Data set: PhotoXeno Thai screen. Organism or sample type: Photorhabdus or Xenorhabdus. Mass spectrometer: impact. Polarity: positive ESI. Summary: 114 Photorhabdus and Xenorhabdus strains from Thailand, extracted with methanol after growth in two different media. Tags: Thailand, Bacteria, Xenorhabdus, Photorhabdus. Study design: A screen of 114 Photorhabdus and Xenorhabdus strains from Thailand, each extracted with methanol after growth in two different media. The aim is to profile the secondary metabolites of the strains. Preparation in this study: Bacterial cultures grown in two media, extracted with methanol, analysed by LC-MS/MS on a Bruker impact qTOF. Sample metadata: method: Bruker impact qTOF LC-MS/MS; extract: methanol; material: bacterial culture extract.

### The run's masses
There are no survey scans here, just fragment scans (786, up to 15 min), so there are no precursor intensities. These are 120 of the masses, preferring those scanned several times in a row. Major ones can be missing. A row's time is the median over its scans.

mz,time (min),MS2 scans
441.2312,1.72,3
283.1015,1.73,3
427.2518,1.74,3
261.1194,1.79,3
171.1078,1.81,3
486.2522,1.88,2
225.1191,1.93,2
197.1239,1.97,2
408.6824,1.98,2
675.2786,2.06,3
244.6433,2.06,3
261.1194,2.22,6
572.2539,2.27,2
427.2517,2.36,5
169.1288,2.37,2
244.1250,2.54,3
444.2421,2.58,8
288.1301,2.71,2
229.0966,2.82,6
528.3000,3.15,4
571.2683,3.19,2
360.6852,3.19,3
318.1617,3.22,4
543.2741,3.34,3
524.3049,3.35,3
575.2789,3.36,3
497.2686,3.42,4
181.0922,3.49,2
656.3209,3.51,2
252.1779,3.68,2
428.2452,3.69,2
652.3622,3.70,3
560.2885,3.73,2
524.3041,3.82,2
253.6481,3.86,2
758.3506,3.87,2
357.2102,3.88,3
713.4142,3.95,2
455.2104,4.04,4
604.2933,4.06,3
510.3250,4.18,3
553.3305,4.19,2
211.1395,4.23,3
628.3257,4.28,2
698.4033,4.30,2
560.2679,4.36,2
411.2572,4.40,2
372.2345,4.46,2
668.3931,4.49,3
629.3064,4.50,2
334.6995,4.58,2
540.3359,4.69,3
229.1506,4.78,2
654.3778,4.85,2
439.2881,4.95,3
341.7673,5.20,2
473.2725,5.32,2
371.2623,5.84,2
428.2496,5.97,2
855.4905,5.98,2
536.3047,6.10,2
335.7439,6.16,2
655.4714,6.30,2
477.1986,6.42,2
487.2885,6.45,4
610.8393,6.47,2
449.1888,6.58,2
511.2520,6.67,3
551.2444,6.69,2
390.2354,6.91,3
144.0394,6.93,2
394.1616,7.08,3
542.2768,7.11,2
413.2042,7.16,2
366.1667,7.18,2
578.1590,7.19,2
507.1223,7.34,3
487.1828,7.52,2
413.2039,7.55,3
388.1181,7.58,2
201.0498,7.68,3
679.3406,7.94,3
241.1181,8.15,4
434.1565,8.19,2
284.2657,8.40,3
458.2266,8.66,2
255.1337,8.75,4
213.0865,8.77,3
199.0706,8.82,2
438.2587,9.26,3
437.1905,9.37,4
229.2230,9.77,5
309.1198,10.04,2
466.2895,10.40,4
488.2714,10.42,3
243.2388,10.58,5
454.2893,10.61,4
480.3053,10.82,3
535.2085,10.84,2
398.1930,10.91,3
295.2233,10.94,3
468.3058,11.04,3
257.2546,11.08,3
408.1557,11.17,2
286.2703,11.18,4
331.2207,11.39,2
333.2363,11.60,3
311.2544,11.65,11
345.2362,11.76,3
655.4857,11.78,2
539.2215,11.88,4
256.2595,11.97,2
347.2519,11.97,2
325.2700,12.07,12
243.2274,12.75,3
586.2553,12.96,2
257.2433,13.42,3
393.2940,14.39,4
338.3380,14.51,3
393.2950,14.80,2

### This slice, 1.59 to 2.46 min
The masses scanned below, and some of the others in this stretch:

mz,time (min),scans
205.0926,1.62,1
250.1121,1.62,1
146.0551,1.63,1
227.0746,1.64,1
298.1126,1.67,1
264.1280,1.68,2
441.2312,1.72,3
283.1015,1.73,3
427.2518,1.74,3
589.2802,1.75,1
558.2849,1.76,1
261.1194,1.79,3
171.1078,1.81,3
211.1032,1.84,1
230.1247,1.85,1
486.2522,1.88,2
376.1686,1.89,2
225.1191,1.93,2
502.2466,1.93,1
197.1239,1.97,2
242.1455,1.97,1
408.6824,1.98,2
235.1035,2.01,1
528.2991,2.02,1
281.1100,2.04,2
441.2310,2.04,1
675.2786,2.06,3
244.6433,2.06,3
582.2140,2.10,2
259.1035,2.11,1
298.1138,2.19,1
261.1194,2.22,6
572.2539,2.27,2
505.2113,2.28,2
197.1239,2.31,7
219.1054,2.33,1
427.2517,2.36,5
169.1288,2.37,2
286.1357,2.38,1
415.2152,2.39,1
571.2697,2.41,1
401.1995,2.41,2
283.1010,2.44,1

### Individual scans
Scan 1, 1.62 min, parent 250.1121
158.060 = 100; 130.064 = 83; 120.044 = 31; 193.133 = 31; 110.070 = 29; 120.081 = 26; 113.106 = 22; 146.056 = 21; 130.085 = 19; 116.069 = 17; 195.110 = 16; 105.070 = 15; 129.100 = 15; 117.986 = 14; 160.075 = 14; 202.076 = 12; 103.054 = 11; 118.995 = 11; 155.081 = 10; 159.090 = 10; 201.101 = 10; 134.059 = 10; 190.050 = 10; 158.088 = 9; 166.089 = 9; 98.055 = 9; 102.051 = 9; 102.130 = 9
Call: By mass alone: 116.069 C5H10NO2+. Formula: undetermined. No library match.

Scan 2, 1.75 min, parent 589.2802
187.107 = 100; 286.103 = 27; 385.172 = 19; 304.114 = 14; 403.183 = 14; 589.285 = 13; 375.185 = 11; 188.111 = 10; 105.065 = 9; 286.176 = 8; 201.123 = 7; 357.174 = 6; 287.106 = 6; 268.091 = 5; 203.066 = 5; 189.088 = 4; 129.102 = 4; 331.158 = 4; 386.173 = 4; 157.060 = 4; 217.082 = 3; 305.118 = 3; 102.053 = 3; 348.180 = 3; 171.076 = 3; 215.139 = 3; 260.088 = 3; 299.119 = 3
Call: C24H41N6O11+; most likely C24H40N6O11 as [M+H]+. No structure assigned.
Annotated peaks:
  589.285 precursor
  268.091 C11H14N3O5+
  201.123 C9H17N2O3+
  187.107 C8H15N2O3+
  105.065 C3H9N2O2+

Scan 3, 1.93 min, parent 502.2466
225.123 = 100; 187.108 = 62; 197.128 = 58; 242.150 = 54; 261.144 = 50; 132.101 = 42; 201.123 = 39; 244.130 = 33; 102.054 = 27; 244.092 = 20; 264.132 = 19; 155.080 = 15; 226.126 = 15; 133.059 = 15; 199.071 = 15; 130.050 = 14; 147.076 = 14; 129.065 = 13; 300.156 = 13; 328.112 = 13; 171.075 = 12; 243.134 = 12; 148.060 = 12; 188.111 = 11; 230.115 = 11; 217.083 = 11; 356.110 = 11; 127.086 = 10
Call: By mass alone: 102.054 C4H8NO2+. Formula: undetermined. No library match.

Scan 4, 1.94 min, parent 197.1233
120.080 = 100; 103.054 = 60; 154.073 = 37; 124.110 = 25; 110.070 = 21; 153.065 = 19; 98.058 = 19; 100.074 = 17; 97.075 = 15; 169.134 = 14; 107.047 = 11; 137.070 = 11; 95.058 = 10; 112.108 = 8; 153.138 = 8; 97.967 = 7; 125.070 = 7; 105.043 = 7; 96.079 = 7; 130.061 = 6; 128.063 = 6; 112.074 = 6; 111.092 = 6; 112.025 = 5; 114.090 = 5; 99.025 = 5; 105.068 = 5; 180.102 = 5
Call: Formula: undetermined. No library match.

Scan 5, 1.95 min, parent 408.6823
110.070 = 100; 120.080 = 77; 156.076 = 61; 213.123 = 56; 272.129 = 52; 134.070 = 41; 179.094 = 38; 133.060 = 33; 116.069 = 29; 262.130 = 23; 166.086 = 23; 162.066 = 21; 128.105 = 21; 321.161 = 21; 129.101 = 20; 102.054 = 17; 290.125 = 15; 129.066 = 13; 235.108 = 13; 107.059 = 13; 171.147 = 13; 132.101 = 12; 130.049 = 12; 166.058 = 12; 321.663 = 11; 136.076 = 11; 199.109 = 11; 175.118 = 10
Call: By mass alone: 116.069 C5H10NO2+, 102.054 C4H8NO2+. Formula: undetermined. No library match.

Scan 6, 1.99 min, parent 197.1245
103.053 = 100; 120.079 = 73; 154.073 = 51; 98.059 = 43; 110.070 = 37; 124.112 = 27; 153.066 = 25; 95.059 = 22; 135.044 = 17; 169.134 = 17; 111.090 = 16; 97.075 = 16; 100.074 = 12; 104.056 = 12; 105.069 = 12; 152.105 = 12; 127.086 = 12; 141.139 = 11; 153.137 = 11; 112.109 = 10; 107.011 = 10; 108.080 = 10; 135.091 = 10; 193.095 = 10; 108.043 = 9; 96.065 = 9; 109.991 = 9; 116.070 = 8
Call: Ion formula probably C5H17N4O4+. Possibly formed in the source.

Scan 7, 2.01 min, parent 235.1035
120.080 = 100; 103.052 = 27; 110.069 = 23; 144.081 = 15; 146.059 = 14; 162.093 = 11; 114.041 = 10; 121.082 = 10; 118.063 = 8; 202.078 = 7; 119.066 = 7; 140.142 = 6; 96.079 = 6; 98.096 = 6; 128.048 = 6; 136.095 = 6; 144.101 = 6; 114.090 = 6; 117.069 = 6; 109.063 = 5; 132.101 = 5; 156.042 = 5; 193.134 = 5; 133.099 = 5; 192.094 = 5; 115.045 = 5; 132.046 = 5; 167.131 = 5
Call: C12H15N2O3+; most likely C12H14N2O3 as [M+H]+. No structure assigned. A better scan would help confirm this.
Chance of each structure for C12H14N2O3 [M+H]+:
  CYCLO(-PHE-SER), O=C1NC(Cc2ccccc2)C(=O)NC1CO, p=0.31
  6-benzyl-3-hydroxy-3-methylpiperazine-2,5-dione, CC1(O)NC(=O)C(Cc2ccccc2)NC1=O, p=0.04
  something else, p=0.65
Annotated peaks:
  156.042 C10H6NO+
  146.059 C9H8NO+ (loss of C3H7NO2)
  144.081 C10H10N+ (loss of C2H5NO3)
  133.099 C10H13+ (loss of C2H2N2O3)
  128.048 C9H6N+ (loss of C3H9NO3)
  118.063 C8H8N+ (loss of C4H7NO3)
  117.069 C9H9+ (loss of C3H6N2O3)
  114.090 C6H12NO+ (loss of C6H3NO2)
  109.063 C7H9O+ (loss of C5H6N2O2)
  103.052 C8H7+ (loss of C4H8N2O3)
  98.096 C6H12N+ (loss of C6H3NO3)
  96.079 C6H10N+ (loss of C6H5NO3)

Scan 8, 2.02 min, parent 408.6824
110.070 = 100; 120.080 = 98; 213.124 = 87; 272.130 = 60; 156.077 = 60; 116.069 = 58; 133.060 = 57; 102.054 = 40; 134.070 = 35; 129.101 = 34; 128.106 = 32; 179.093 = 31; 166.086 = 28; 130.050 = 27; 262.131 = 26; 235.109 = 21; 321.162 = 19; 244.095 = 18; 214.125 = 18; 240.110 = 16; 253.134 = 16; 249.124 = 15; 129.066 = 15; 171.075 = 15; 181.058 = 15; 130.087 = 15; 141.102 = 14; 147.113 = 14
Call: By mass alone: 130.087 C6H12NO2+, 116.069 C5H10NO2+, 102.054 C4H8NO2+. Formula: undetermined. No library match.

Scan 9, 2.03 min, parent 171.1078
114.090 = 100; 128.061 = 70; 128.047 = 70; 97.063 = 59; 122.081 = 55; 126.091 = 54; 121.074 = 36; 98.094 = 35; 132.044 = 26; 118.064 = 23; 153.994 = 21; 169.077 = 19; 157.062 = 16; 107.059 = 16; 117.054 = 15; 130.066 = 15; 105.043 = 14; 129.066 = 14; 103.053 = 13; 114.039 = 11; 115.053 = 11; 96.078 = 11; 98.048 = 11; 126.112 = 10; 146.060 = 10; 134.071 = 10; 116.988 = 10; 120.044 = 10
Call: Formula: undetermined. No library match.

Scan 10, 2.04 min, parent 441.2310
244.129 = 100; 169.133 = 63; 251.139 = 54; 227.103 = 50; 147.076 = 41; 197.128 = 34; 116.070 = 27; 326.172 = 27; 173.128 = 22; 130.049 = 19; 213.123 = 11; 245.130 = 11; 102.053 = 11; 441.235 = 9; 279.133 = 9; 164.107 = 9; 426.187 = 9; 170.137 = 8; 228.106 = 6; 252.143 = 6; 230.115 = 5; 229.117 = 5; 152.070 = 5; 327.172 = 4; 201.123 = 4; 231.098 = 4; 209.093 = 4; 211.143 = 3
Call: C20H33N4O7+; most likely C20H32N4O7 as [M+H]+. No structure assigned.
Annotated peaks:
  441.235 precursor
  327.172 C19H23N2O3+
  229.117 C10H17N2O4+
  227.103 C10H15N2O4+
  213.123 C10H17N2O3+
  197.128 C10H17N2O2+
  173.128 C8H17N2O2+
  169.133 C9H17N2O+
  164.107 C10H14NO+
  152.070 C8H10NO2+
  147.076 C5H11N2O3+
  130.049 C5H8NO3+
  116.070 C5H10NO2+
  102.053 C4H8NO2+

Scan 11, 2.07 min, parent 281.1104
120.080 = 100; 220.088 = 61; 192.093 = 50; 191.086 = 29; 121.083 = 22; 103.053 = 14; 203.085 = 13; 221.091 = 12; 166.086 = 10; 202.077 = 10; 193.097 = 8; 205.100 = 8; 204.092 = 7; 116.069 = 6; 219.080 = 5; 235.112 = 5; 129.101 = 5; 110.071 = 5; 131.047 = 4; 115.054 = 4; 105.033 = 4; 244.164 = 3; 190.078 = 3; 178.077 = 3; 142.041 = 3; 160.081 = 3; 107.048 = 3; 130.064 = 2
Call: Composition C13H17N2O5+; not identified further. A better scan would help confirm this. Some main peaks are unassigned, so the spectrum may be mixed.

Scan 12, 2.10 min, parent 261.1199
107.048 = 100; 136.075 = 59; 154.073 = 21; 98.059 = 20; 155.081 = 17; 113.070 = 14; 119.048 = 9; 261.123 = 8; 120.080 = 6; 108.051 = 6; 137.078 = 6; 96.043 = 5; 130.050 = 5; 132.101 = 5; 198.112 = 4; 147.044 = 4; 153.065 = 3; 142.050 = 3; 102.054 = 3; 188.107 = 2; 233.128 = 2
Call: [M+H]+ of C14H16N2O3; probably cyclo(tyrosyl-prolyl), O=C1NC(Cc2ccc(O)cc2)C(=O)N2CCCC12 or a near isomer.
Annotated peaks:
  261.123 precursor
  155.081 C7H11N2O2+ (loss of C7H6O)
  136.075 C8H10NO+ (loss of C6H7NO2)
  130.050 C5H8NO3+ (loss of C9H9N)
  119.048 C8H7O+ (loss of C6H10N2O2)
  113.070 C5H9N2O+ (loss of C9H8O2)
  107.048 C7H7O+ (loss of C7H10N2O2)
  98.059 C5H8NO+ (loss of C9H9NO2)
  96.043 C5H6NO+ (loss of C9H11NO2)

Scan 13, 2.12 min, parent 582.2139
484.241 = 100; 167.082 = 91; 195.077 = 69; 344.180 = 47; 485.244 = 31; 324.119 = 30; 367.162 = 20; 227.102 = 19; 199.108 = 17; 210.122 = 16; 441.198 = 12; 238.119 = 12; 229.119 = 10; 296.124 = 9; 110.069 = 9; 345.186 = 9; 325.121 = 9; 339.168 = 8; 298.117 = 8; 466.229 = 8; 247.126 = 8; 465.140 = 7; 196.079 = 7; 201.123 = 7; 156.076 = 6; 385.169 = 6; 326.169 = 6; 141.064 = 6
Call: C21H37N5O12P+; most likely C21H36N5O12P as [M+H]+. No structure assigned.
Annotated peaks:
  484.241 C21H34N5O8+ (loss of H3PO4)
  110.069 C5H8N3+

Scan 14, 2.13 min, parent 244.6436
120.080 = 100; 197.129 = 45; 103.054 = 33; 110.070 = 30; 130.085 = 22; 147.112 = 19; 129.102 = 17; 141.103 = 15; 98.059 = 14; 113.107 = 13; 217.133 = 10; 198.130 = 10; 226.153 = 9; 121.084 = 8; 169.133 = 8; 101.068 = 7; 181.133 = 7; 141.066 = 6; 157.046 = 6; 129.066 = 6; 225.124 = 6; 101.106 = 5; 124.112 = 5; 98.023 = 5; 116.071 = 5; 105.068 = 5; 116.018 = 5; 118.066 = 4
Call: Formula: undetermined. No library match.

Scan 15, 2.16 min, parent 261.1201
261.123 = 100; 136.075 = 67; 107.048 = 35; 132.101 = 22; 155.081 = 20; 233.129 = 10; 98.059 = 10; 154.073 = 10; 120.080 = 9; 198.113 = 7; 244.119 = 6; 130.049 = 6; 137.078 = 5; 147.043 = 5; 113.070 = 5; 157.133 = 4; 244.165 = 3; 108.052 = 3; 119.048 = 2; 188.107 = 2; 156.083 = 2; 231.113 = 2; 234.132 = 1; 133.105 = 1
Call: [M+H]+ of C14H16N2O3; probably cyclo(tyrosyl-prolyl), O=C1NC(Cc2ccc(O)cc2)C(=O)N2CCCC12 or a near isomer.
Annotated peaks:
  261.123 precursor
  233.129 C13H17N2O2+ (loss of CO)
  155.081 C7H11N2O2+ (loss of C7H6O)
  147.043 C9H7O2+ (loss of C5H10N2O)
  136.075 C8H10NO+ (loss of C6H7NO2)
  130.049 C5H8NO3+ (loss of C9H9N)
  113.070 C5H9N2O+ (loss of C9H8O2)
  107.048 C7H7O+ (loss of C7H10N2O2)
  98.059 C5H8NO+ (loss of C9H9NO2)

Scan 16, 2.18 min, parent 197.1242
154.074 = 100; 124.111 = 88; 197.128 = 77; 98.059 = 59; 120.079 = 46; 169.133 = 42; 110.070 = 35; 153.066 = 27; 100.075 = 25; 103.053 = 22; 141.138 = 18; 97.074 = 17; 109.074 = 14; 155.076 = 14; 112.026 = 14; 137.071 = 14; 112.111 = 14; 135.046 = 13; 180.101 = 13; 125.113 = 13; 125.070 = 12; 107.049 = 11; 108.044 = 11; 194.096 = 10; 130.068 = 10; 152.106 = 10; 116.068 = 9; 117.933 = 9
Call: By mass alone: 141.138 C8H17N2+, 116.068 C5H10NO2+, 112.111 C7H14N+. Formula: undetermined. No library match.

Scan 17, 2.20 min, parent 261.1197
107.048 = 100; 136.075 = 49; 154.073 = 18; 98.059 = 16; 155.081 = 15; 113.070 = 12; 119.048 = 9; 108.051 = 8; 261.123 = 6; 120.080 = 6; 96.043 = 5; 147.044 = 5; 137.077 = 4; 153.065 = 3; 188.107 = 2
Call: [M+H]+ of C14H16N2O3; probably cyclo(tyrosyl-prolyl), O=C1NC(Cc2ccc(O)cc2)C(=O)N2CCCC12 or a near isomer.
Annotated peaks:
  261.123 precursor
  155.081 C7H11N2O2+ (loss of C7H6O)
  147.044 C9H7O2+ (loss of C5H10N2O)
  136.075 C8H10NO+ (loss of C6H7NO2)
  119.048 C8H7O+ (loss of C6H10N2O2)
  113.070 C5H9N2O+ (loss of C9H8O2)
  107.048 C7H7O+ (loss of C7H10N2O2)
  98.059 C5H8NO+ (loss of C9H9NO2)
  96.043 C5H6NO+ (loss of C9H11NO2)

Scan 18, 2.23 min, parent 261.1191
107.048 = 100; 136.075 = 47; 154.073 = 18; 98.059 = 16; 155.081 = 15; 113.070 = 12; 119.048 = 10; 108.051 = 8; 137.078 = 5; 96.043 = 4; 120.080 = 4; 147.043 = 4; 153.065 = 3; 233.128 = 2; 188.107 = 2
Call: [M+H]+ of C14H16N2O3; probably cyclo(tyrosyl-prolyl), O=C1NC(Cc2ccc(O)cc2)C(=O)N2CCCC12 or a near isomer. Class: Carboxylic acids and derivatives.
Annotated peaks:
  155.081 C7H11N2O2+ (loss of C7H6O)
  136.075 C8H10NO+ (loss of C6H7NO2)
  119.048 C8H7O+ (loss of C6H10N2O2)
  113.070 C5H9N2O+ (loss of C9H8O2)
  107.048 C7H7O+ (loss of C7H10N2O2)
  98.059 C5H8NO+ (loss of C9H9NO2)
  96.043 C5H6NO+ (loss of C9H11NO2)

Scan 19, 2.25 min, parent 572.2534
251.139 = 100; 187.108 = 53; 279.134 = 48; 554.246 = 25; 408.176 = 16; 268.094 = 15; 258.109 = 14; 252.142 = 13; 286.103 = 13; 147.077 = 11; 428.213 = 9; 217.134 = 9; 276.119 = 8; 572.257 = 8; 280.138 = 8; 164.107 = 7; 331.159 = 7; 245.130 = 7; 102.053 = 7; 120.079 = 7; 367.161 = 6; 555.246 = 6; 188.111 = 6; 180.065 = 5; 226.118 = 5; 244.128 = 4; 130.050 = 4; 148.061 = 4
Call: Mass differences fit H2O to 554.246. By mass alone: 102.053 C4H8NO2+. Candidate ion formulas, none certain: C29H38N3O9+, score 0.11. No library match.

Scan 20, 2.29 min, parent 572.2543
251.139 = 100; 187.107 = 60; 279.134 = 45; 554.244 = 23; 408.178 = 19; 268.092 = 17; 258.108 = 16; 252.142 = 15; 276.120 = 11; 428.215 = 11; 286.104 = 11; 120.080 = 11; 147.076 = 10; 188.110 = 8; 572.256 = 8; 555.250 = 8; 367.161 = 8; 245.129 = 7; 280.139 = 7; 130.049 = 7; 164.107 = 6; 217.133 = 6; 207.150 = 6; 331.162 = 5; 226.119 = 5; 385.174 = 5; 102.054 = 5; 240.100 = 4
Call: Mass differences fit H2O to 554.244. Candidate ion formulas, none certain: C33H38N3O4S+, score 0.19; C29H38N3O9+, score 0.11. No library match.

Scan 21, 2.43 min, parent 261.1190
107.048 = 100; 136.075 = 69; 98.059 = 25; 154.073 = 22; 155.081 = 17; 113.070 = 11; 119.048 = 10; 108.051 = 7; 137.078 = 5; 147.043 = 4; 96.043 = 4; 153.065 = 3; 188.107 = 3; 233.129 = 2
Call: [M+H]+ of C14H16N2O3; probably cyclo(tyrosyl-prolyl), O=C1NC(Cc2ccc(O)cc2)C(=O)N2CCCC12 or a near isomer.
Annotated peaks:
  155.081 C7H11N2O2+ (loss of C7H6O)
  147.043 C9H7O2+ (loss of C5H10N2O)
  136.075 C8H10NO+ (loss of C6H7NO2)
  119.048 C8H7O+ (loss of C6H10N2O2)
  113.070 C5H9N2O+ (loss of C9H8O2)
  107.048 C7H7O+ (loss of C7H10N2O2)
  98.059 C5H8NO+ (loss of C9H9NO2)

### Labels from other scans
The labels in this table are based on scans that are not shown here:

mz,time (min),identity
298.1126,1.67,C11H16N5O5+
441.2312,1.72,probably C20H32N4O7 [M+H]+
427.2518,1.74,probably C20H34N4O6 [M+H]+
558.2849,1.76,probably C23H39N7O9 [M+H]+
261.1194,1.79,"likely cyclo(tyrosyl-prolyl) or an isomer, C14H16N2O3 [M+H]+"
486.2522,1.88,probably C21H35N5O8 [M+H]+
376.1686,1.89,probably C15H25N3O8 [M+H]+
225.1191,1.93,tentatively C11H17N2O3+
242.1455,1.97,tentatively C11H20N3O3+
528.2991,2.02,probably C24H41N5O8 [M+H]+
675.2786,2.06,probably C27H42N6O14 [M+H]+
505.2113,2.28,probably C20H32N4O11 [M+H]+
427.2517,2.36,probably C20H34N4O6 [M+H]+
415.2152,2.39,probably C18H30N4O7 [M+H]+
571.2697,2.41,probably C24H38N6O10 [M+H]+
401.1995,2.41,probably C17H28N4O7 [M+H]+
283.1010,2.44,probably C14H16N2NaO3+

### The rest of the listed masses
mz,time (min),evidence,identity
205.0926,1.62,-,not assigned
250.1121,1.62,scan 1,not assigned
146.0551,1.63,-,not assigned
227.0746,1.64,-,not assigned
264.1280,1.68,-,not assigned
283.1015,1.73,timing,probably [M+Na]+ of the molecule that gives 261.1194 (likely cyclo(tyrosyl-prolyl) or an isomer)
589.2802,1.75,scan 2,probably C24H40N6O11 [M+H]+
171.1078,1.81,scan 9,not assigned
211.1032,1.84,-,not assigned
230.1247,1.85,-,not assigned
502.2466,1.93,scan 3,not assigned
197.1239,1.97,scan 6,tentatively C5H17N4O4+
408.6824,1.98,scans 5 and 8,not assigned
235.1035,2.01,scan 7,probably C12H14N2O3 [M+H]+
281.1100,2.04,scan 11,probably C13H17N2O5+ (the spectrum may be mixed)
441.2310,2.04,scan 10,probably C20H32N4O7 [M+H]+
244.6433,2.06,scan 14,not assigned
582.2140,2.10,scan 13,probably C21H36N5O12P [M+H]+
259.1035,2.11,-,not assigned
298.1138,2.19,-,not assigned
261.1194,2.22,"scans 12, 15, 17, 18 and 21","likely cyclo(tyrosyl-prolyl) or an isomer, C14H16N2O3 [M+H]+"
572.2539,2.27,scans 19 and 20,not assigned
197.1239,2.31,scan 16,not assigned
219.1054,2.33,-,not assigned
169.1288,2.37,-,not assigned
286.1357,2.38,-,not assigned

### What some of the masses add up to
- At 1.79 min, 2 masses probably come from one molecule, likely cyclo(tyrosyl-prolyl) or an isomer (C14H16N2O3): 261.1194 [M+H]+ and 283.1015 [M+Na]+.